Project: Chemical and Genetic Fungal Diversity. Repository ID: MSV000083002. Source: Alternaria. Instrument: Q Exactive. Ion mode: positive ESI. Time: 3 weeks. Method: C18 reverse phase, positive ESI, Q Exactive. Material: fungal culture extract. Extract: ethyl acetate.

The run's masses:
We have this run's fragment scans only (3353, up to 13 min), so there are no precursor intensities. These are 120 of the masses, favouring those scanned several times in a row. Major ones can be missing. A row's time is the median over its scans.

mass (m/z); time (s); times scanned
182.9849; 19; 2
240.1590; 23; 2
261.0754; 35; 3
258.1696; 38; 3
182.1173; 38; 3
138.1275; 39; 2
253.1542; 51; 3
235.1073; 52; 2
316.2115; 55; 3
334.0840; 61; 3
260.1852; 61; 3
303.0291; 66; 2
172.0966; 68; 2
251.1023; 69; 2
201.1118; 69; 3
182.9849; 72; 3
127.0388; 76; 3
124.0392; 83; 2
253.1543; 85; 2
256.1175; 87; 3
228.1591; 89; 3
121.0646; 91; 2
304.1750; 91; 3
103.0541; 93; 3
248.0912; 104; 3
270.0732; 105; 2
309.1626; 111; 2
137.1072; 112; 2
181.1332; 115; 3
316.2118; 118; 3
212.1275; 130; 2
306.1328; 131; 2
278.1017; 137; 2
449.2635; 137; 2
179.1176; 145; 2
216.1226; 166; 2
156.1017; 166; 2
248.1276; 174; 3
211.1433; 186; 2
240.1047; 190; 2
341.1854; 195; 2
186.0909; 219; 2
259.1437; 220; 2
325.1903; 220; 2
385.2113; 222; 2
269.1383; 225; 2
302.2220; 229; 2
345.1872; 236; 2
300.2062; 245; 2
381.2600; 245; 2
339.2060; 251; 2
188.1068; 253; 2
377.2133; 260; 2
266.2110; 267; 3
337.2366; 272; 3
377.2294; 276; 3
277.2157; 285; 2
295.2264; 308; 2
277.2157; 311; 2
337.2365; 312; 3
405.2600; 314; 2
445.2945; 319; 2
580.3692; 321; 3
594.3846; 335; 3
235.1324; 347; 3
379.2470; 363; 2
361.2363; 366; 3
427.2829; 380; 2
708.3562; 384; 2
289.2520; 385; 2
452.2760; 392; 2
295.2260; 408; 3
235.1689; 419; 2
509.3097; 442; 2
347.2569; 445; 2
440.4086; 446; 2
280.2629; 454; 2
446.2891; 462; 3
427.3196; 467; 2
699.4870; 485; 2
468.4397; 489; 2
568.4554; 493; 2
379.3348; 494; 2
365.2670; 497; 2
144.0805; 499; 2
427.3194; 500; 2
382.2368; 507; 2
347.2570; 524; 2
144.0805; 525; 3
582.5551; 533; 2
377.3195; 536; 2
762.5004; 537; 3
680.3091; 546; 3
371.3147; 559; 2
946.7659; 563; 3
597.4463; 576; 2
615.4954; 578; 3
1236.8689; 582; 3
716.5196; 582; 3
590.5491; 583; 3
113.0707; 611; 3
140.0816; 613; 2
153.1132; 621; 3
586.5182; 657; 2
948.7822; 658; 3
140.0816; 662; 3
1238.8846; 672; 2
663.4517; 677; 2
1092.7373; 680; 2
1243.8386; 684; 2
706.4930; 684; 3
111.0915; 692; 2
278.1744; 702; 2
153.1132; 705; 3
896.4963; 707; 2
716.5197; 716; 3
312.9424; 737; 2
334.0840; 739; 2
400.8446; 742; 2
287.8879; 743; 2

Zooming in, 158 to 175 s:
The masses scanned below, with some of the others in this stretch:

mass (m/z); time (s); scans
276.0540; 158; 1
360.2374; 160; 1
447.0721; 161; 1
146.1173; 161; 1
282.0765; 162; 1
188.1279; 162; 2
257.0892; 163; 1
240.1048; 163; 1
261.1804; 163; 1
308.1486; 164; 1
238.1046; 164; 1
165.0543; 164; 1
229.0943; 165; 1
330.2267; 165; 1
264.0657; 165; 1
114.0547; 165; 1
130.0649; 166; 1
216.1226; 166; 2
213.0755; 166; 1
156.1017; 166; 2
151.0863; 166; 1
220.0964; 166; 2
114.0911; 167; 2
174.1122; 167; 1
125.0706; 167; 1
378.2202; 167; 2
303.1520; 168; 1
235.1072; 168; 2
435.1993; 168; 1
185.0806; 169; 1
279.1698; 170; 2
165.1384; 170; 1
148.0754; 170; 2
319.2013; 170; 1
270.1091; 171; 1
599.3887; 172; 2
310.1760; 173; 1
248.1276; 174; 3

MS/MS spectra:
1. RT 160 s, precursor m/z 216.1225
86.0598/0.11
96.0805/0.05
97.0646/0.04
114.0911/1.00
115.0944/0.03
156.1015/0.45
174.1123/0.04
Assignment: Composition C10H18NO4+; not identified further.
Assigned peaks:
  86.0598: C4H8NO+
  96.0805: C6H10N+
  114.0911: C6H12NO+
  156.1015: C8H14NO2+ (C2H4O2 lost)
  174.1123: C8H16NO3+ (C2H2O lost)

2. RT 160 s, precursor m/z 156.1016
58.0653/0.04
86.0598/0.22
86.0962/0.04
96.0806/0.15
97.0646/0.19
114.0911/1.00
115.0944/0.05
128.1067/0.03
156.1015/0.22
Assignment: C8H14NO2+; most likely C8H13NO2 as [M+H]+. No structure assigned.
Assigned peaks:
  58.0653: C3H8N+ (C5H6O2 lost)
  86.0598: C4H8NO+ (C4H6O lost)
  86.0962: C5H12N+ (C3H2O2 lost)
  96.0806: C6H10N+ (C2H4O2 lost)
  97.0646: C6H9O+ (C2H5NO lost)
  114.0911: C6H12NO+ (C2H2O lost)
  156.1015: C8H14NO2+ precursor

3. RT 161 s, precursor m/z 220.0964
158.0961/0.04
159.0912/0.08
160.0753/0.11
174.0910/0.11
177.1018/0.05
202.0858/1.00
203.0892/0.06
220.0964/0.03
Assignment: Composition C12H14NO3+; not identified further.
Assigned peaks:
  158.0961: C11H12N+ (CH2O3 lost)
  160.0753: C10H10NO+ (C2H4O2 lost)
  174.0910: C11H12NO+ (CH2O2 lost)
  202.0858: C12H12NO2+ (H2O lost)
  220.0964: C12H14NO3+ precursor

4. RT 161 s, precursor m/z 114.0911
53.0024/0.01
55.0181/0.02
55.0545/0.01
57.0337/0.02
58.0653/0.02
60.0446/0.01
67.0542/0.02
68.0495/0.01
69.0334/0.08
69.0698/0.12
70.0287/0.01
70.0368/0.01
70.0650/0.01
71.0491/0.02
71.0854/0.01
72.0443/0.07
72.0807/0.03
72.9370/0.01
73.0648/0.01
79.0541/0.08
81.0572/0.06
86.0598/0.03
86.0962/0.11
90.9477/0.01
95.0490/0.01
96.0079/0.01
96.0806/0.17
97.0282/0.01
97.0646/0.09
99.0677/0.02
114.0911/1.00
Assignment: Composition C6H12NO+; not identified further.
Assigned peaks:
  55.0181: C3H3O+ (C3H9N lost)
  55.0545: C4H7+ (C2H5NO lost)
  57.0337: C3H5O+ (C3H7N lost)
  58.0653: C3H8N+ (C3H4O lost)
  60.0446: C2H6NO+ (C4H6 lost)
  67.0542: C5H7+ (CH5NO lost)
  68.0495: C4H6N+ (C2H6O lost)
  69.0334: C4H5O+ (C2H7N lost)
  69.0698: C5H9+ (CH3NO lost)
  70.0287: C3H4NO+ (C3H8 lost)
  70.0650: C4H8N+ (C2H4O lost)
  71.0491: C4H7O+ (C2H5N lost)
  72.0443: C3H6NO+ (C3H6 lost)
  72.0807: C4H10N+ (C2H2O lost)
  73.0648: C4H9O+ (C2H3N lost)
  79.0541: C6H7+ (H2O + NH3 lost)
  86.0598: C4H8NO+ (C2H4 lost)
  86.0962: C5H12N+ (CO lost)
  96.0806: C6H10N+ (H2O lost)
  97.0646: C6H9O+ (NH3 lost)
  114.0911: C6H12NO+ precursor

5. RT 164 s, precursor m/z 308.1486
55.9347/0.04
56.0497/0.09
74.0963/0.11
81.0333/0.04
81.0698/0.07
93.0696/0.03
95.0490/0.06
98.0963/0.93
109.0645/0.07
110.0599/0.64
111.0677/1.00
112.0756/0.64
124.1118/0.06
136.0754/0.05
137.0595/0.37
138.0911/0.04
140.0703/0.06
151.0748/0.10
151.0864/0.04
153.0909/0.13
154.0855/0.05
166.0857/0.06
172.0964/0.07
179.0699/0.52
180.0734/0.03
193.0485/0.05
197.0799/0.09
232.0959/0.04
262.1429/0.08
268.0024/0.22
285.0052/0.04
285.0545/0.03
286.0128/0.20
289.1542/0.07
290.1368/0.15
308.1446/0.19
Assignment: C16H22NO5+; most likely C16H21NO5 as [M+H]+. No structure assigned.
Assigned peaks:
  56.0497: C3H6N+
  74.0963: C4H12N+
  81.0698: C6H9+
  95.0490: C6H7O+
  98.0963: C6H12N+
  109.0645: C7H9O+
  110.0599: C6H8NO+
  112.0756: C6H10NO+
  124.1118: C8H14N+
  136.0754: C8H10NO+
  137.0595: C8H9O2+
  140.0703: C7H10NO2+
  151.0748: C9H11O2+
  153.0909: C9H13O2+
  154.0855: C8H12NO2+
  166.0857: C9H12NO2+
  172.0964: C8H14NO3+
  179.0699: C10H11O3+
  193.0485: C10H9O4+
  197.0799: C10H13O4+
  232.0959: C13H14NO3+ (C3H8O2 lost)
  262.1429: C15H20NO3+ (CH2O2 lost)

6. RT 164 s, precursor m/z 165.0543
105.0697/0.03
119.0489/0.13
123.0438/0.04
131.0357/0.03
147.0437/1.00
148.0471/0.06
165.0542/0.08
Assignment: Composition C9H9O3+; not identified further.
Assigned peaks:
  119.0489: C8H7O+ (CH2O2 lost)
  147.0437: C9H7O2+ (H2O lost)
  165.0542: C9H9O3+ precursor

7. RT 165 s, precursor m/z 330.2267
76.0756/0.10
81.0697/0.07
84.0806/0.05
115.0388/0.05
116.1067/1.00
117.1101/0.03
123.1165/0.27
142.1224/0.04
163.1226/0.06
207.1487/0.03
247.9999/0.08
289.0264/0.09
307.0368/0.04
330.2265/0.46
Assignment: C17H32NO5+; most likely C17H31NO5 as [M+H]+. No structure assigned.
Assigned peaks:
  76.0756: C3H10NO+
  81.0697: C6H9+
  84.0806: C5H10N+
  115.0388: C5H7O3+
  116.1067: C6H14NO+
  123.1165: C9H15+
  142.1224: C8H16NO+
  330.2265: C17H32NO5+ precursor
Ranked candidates for C17H31NO5 [M+H]+:
  COCCN1C(C)(C)CC(OC(=O)CCCC(=O)O)CC1(C)C (in silico) 9%
  COCCN1C(C)(C)CC(OC(=O)CCC(=O)OC)CC1(C)C (in silico) 6%
  other 85%

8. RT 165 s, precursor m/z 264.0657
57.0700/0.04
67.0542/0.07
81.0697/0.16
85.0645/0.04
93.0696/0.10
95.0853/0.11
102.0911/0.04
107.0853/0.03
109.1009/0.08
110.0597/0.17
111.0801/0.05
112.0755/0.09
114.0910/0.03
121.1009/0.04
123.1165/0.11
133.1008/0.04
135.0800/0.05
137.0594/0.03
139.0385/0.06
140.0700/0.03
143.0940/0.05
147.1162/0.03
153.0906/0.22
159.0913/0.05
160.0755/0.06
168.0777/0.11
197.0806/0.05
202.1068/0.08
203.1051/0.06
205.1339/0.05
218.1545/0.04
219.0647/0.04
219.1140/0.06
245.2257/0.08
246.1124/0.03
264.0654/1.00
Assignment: Fragments with one fitting formula: 159.0913 C10H11N2+, 140.0700 C7H10NO2+, 139.0385 C7H7O3+, 114.0910 C6H12NO+, 112.0755 C6H10NO+, 111.0801 C7H11O+, 110.0597 C6H8NO+, 102.0911 C5H12NO+, 85.0645 C5H9O+, 81.0697 C6H9+, 67.0542 C5H7+, 57.0700 C4H9+. Often a marker: 159.0913 (tryptophan immonium); isomers are possible. No confident formula. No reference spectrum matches.

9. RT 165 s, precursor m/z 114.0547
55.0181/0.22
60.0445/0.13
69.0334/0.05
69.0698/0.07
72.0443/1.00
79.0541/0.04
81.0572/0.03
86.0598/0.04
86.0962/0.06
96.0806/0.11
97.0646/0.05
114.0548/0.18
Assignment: Composition C5H8NO2+; not identified further. Possibly formed in the source.
Assigned peaks:
  55.0181: C3H3O+ (C2H5NO lost)
  60.0445: C2H6NO+ (C3H2O lost)
  69.0334: C4H5O+ (CH3NO lost)
  72.0443: C3H6NO+ (C2H2O lost)
  114.0548: C5H8NO2+ precursor

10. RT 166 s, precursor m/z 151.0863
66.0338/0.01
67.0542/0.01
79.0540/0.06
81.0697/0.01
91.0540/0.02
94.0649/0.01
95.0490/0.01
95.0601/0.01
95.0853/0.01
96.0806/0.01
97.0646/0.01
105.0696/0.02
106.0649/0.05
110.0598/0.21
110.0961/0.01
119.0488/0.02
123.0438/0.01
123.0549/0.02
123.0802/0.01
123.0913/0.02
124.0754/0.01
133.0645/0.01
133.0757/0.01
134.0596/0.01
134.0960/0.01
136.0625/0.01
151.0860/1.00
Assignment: Composition C8H11N2O+; not identified further.
Assigned peaks:
  66.0338: C4H4N+ (C4H7NO lost)
  79.0540: C6H7+ (C2H4N2O lost)
  81.0697: C6H9+ (C2H2N2O lost)
  91.0540: C7H7+ (CH4N2O lost)
  94.0649: C6H8N+ (C2H3NO lost)
  95.0490: C6H7O+ (C2H4N2 lost)
  95.0601: C5H7N2+ (C3H4O lost)
  96.0806: C6H10N+ (C2HNO lost)
  106.0649: C7H8N+ (CH3NO lost)
  110.0598: C6H8NO+ (C2H3N lost)
  123.0549: C6H7N2O+ (C2H4 lost)
  123.0913: C7H11N2+ (CO lost)
  134.0596: C8H8NO+ (NH3 lost)
  151.0860: C8H11N2O+ precursor

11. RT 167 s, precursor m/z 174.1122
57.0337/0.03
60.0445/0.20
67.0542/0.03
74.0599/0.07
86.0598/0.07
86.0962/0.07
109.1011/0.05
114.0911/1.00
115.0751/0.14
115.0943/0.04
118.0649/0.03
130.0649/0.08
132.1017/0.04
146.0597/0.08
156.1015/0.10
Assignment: C8H16NO3+; most likely C8H15NO3 as [M+H]+. No structure assigned.
Assigned peaks:
  60.0445: C2H6NO+
  74.0599: C3H8NO+
  86.0598: C4H8NO+ (C4H8O2 lost)
  86.0962: C5H12N+ (C3H4O3 lost)
  114.0911: C6H12NO+ (C2H4O2 lost)
  115.0751: C6H11O2+ (C2H5NO lost)
  132.1017: C6H14NO2+ (C2H2O lost)
  156.1015: C8H14NO2+ (H2O lost)
Ranked candidates for C8H15NO3 [M+H]+:
  6-Acetamidohexanoic acid, CC(=O)NCCCCCC(=O)O 16%
  other 84%

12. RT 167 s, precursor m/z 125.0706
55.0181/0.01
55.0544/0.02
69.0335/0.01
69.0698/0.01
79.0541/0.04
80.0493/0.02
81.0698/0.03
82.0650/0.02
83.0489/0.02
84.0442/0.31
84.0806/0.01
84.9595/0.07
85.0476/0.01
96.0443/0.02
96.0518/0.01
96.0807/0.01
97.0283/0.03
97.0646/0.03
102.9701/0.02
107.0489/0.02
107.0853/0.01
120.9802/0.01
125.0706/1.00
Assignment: Composition C6H9N2O+; not identified further.
Assigned peaks:
  55.0544: C4H7+ (C2H2N2O lost)
  69.0335: C4H5O+ (C2H4N2 lost)
  80.0493: C5H6N+ (CH3NO lost)
  82.0650: C5H8N+ (HNCO lost)
  83.0489: C5H7O+ (CH2N2 lost)
  84.0442: C4H6NO+ (C2H3N lost)
  96.0443: C5H6NO+ (CH3N lost)
  125.0706: C6H9N2O+ precursor

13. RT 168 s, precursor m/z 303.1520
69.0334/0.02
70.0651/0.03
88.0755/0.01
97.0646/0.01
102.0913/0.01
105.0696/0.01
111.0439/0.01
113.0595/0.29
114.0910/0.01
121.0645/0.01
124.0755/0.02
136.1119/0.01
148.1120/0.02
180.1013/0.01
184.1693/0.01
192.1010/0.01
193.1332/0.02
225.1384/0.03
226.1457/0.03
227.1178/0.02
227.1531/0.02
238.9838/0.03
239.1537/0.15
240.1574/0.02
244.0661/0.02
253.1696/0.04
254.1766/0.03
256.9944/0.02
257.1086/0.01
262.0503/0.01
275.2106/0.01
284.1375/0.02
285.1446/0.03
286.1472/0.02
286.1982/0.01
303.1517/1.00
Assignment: Fragments with one fitting formula: 148.1120 C10H14N+, 124.0755 C7H10NO+, 70.0651 C4H8N+, 69.0334 C4H5O+. No confident formula. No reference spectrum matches.

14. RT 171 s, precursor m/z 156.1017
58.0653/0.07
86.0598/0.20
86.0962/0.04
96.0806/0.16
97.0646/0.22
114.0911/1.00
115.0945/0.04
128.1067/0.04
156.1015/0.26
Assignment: Appears at about the same time as scan 11, and together they fit one molecule, C8H15NO3, as [M+H]+ there and [M+H-H2O]+ here. That would make the ion C8H14NO2+.
Assigned peaks:
  58.0653: C3H8N+ (C5H6O2 lost)
  86.0598: C4H8NO+ (C4H6O lost)
  96.0806: C6H10N+ (C2H4O2 lost)
  97.0646: C6H9O+ (C2H5NO lost)
  114.0911: C6H12NO+ (C2H2O lost)
  156.1015: C8H14NO2+ precursor

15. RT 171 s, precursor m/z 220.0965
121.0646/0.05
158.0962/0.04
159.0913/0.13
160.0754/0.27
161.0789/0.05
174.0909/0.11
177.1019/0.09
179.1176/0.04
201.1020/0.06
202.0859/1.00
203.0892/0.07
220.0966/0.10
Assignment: Composition C12H14NO3+; not identified further.
Assigned peaks:
  121.0646: C8H9O+ (C4H5NO2 lost)
  158.0962: C11H12N+ (CH2O3 lost)
  160.0754: C10H10NO+ (C2H4O2 lost)
  174.0909: C11H12NO+ (CH2O2 lost)
  202.0859: C12H12NO2+ (H2O lost)
  220.0966: C12H14NO3+ precursor

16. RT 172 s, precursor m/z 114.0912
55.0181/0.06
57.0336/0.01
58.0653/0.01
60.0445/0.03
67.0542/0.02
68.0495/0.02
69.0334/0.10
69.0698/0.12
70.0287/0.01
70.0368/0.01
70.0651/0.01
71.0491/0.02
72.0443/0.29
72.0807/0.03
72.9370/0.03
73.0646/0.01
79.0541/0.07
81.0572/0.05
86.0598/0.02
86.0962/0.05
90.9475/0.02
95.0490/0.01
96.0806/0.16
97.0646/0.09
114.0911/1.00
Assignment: Composition C6H12NO+; not identified further.
Assigned peaks:
  55.0181: C3H3O+ (C3H9N lost)
  58.0653: C3H8N+ (C3H4O lost)
  60.0445: C2H6NO+ (C4H6 lost)
  67.0542: C5H7+ (CH5NO lost)
  68.0495: C4H6N+ (C2H6O lost)
  69.0334: C4H5O+ (C2H7N lost)
  69.0698: C5H9+ (CH3NO lost)
  70.0287: C3H4NO+ (C3H8 lost)
  71.0491: C4H7O+ (C2H5N lost)
  72.0443: C3H6NO+ (C3H6 lost)
  72.0807: C4H10N+ (C2H2O lost)
  79.0541: C6H7+ (H2O + NH3 lost)
  86.0598: C4H8NO+ (C2H4 lost)
  86.0962: C5H12N+ (CO lost)
  96.0806: C6H10N+ (H2O lost)
  97.0646: C6H9O+ (NH3 lost)
  114.0911: C6H12NO+ precursor

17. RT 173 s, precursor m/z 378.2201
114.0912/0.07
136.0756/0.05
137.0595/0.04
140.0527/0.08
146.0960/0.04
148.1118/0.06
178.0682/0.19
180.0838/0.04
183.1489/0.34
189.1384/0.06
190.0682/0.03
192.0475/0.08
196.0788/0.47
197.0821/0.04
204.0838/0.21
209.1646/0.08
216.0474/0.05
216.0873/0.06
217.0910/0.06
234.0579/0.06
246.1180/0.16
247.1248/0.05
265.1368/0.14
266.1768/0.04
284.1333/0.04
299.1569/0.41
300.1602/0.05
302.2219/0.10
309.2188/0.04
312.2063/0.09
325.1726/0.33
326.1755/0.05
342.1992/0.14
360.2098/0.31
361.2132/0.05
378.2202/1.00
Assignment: C20H32N3O2S+; most likely C20H31N3O2S as [M+H]+. No structure assigned.
Assigned peaks:
  114.0912: C6H12NO+
  136.0756: C8H10NO+
  137.0595: C8H9O2+
  140.0527: C7H10NS+
  146.0960: C10H12N+
  148.1118: C10H14N+
  178.0682: C10H12NS+
  180.0838: C10H14NS+
  183.1489: C10H19N2O+
  189.1384: C12H17N2+
  190.0682: C11H12NS+
  192.0475: C10H10NOS+
  196.0788: C10H14NOS+
  204.0838: C12H14NS+
  209.1646: C12H21N2O+
  217.0910: C13H15NS+•
  234.0579: C12H12NO2S+
  246.1180: C14H18N2S+•
  265.1368: C14H21N2OS+
  299.1569: C18H23N2S+
  302.2219: C18H28N3O+ (C2H4OS lost)
  312.2063: C19H26N3O+
  325.1726: C20H25N2S+ (2 H2O + NH3 lost)
  342.1992: C20H28N3S+ (2 H2O lost)
  360.2098: C20H30N3OS+ (H2O lost)
  378.2202: C20H32N3O2S+ precursor

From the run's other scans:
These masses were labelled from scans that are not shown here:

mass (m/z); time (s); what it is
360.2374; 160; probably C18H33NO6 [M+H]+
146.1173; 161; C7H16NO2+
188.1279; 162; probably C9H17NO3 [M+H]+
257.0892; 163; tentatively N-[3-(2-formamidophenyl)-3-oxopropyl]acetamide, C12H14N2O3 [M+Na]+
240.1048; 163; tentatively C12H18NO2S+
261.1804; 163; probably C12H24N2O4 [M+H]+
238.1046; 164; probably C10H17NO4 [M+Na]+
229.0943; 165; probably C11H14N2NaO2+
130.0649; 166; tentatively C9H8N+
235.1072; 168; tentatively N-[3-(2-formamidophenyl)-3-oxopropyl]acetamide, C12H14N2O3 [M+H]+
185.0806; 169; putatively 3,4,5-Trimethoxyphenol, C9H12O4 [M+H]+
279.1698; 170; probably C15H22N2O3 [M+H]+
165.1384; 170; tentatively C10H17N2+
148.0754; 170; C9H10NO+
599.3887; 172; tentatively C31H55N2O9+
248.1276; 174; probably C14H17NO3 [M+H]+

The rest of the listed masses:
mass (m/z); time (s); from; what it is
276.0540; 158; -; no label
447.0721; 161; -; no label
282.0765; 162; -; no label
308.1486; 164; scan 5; probably C16H21NO5 [M+H]+
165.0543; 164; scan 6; C9H9O3+
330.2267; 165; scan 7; probably C17H31NO5 [M+H]+
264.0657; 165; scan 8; no label
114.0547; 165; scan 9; C5H8NO2+
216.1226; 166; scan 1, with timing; probably [M+H]+ of the molecule that gives 238.1046 (C10H17NO4)
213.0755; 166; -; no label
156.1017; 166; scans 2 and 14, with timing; probably [M+H-H2O]+ of the molecule that gives 174.1122 (C8H15NO3)
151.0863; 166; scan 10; C8H11N2O+
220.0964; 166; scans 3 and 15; C12H14NO3+
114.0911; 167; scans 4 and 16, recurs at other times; C6H12NO+ (perhaps background, or a peak's tail)
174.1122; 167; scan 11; probably C8H15NO3 [M+H]+
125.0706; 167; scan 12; C6H9N2O+
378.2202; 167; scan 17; probably C20H31N3O2S [M+H]+
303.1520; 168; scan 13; no label
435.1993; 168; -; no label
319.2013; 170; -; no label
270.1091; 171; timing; probably [M+Na]+ of the molecule that gives 248.1276 (C14H17NO3)
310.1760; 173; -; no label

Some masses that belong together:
- At 164 s, 2 masses probably come from one molecule, C10H17NO4: 238.1046 [M+Na]+ and 216.1226 [M+H]+.
- At 167 s, 2 masses probably come from one molecule, C8H15NO3: 174.1122 [M+H]+ and 156.1017 [M+H-H2O]+.
- At 174 s, 2 masses probably come from one molecule, C14H17NO3: 248.1276 [M+H]+ and 270.1091 [M+Na]+.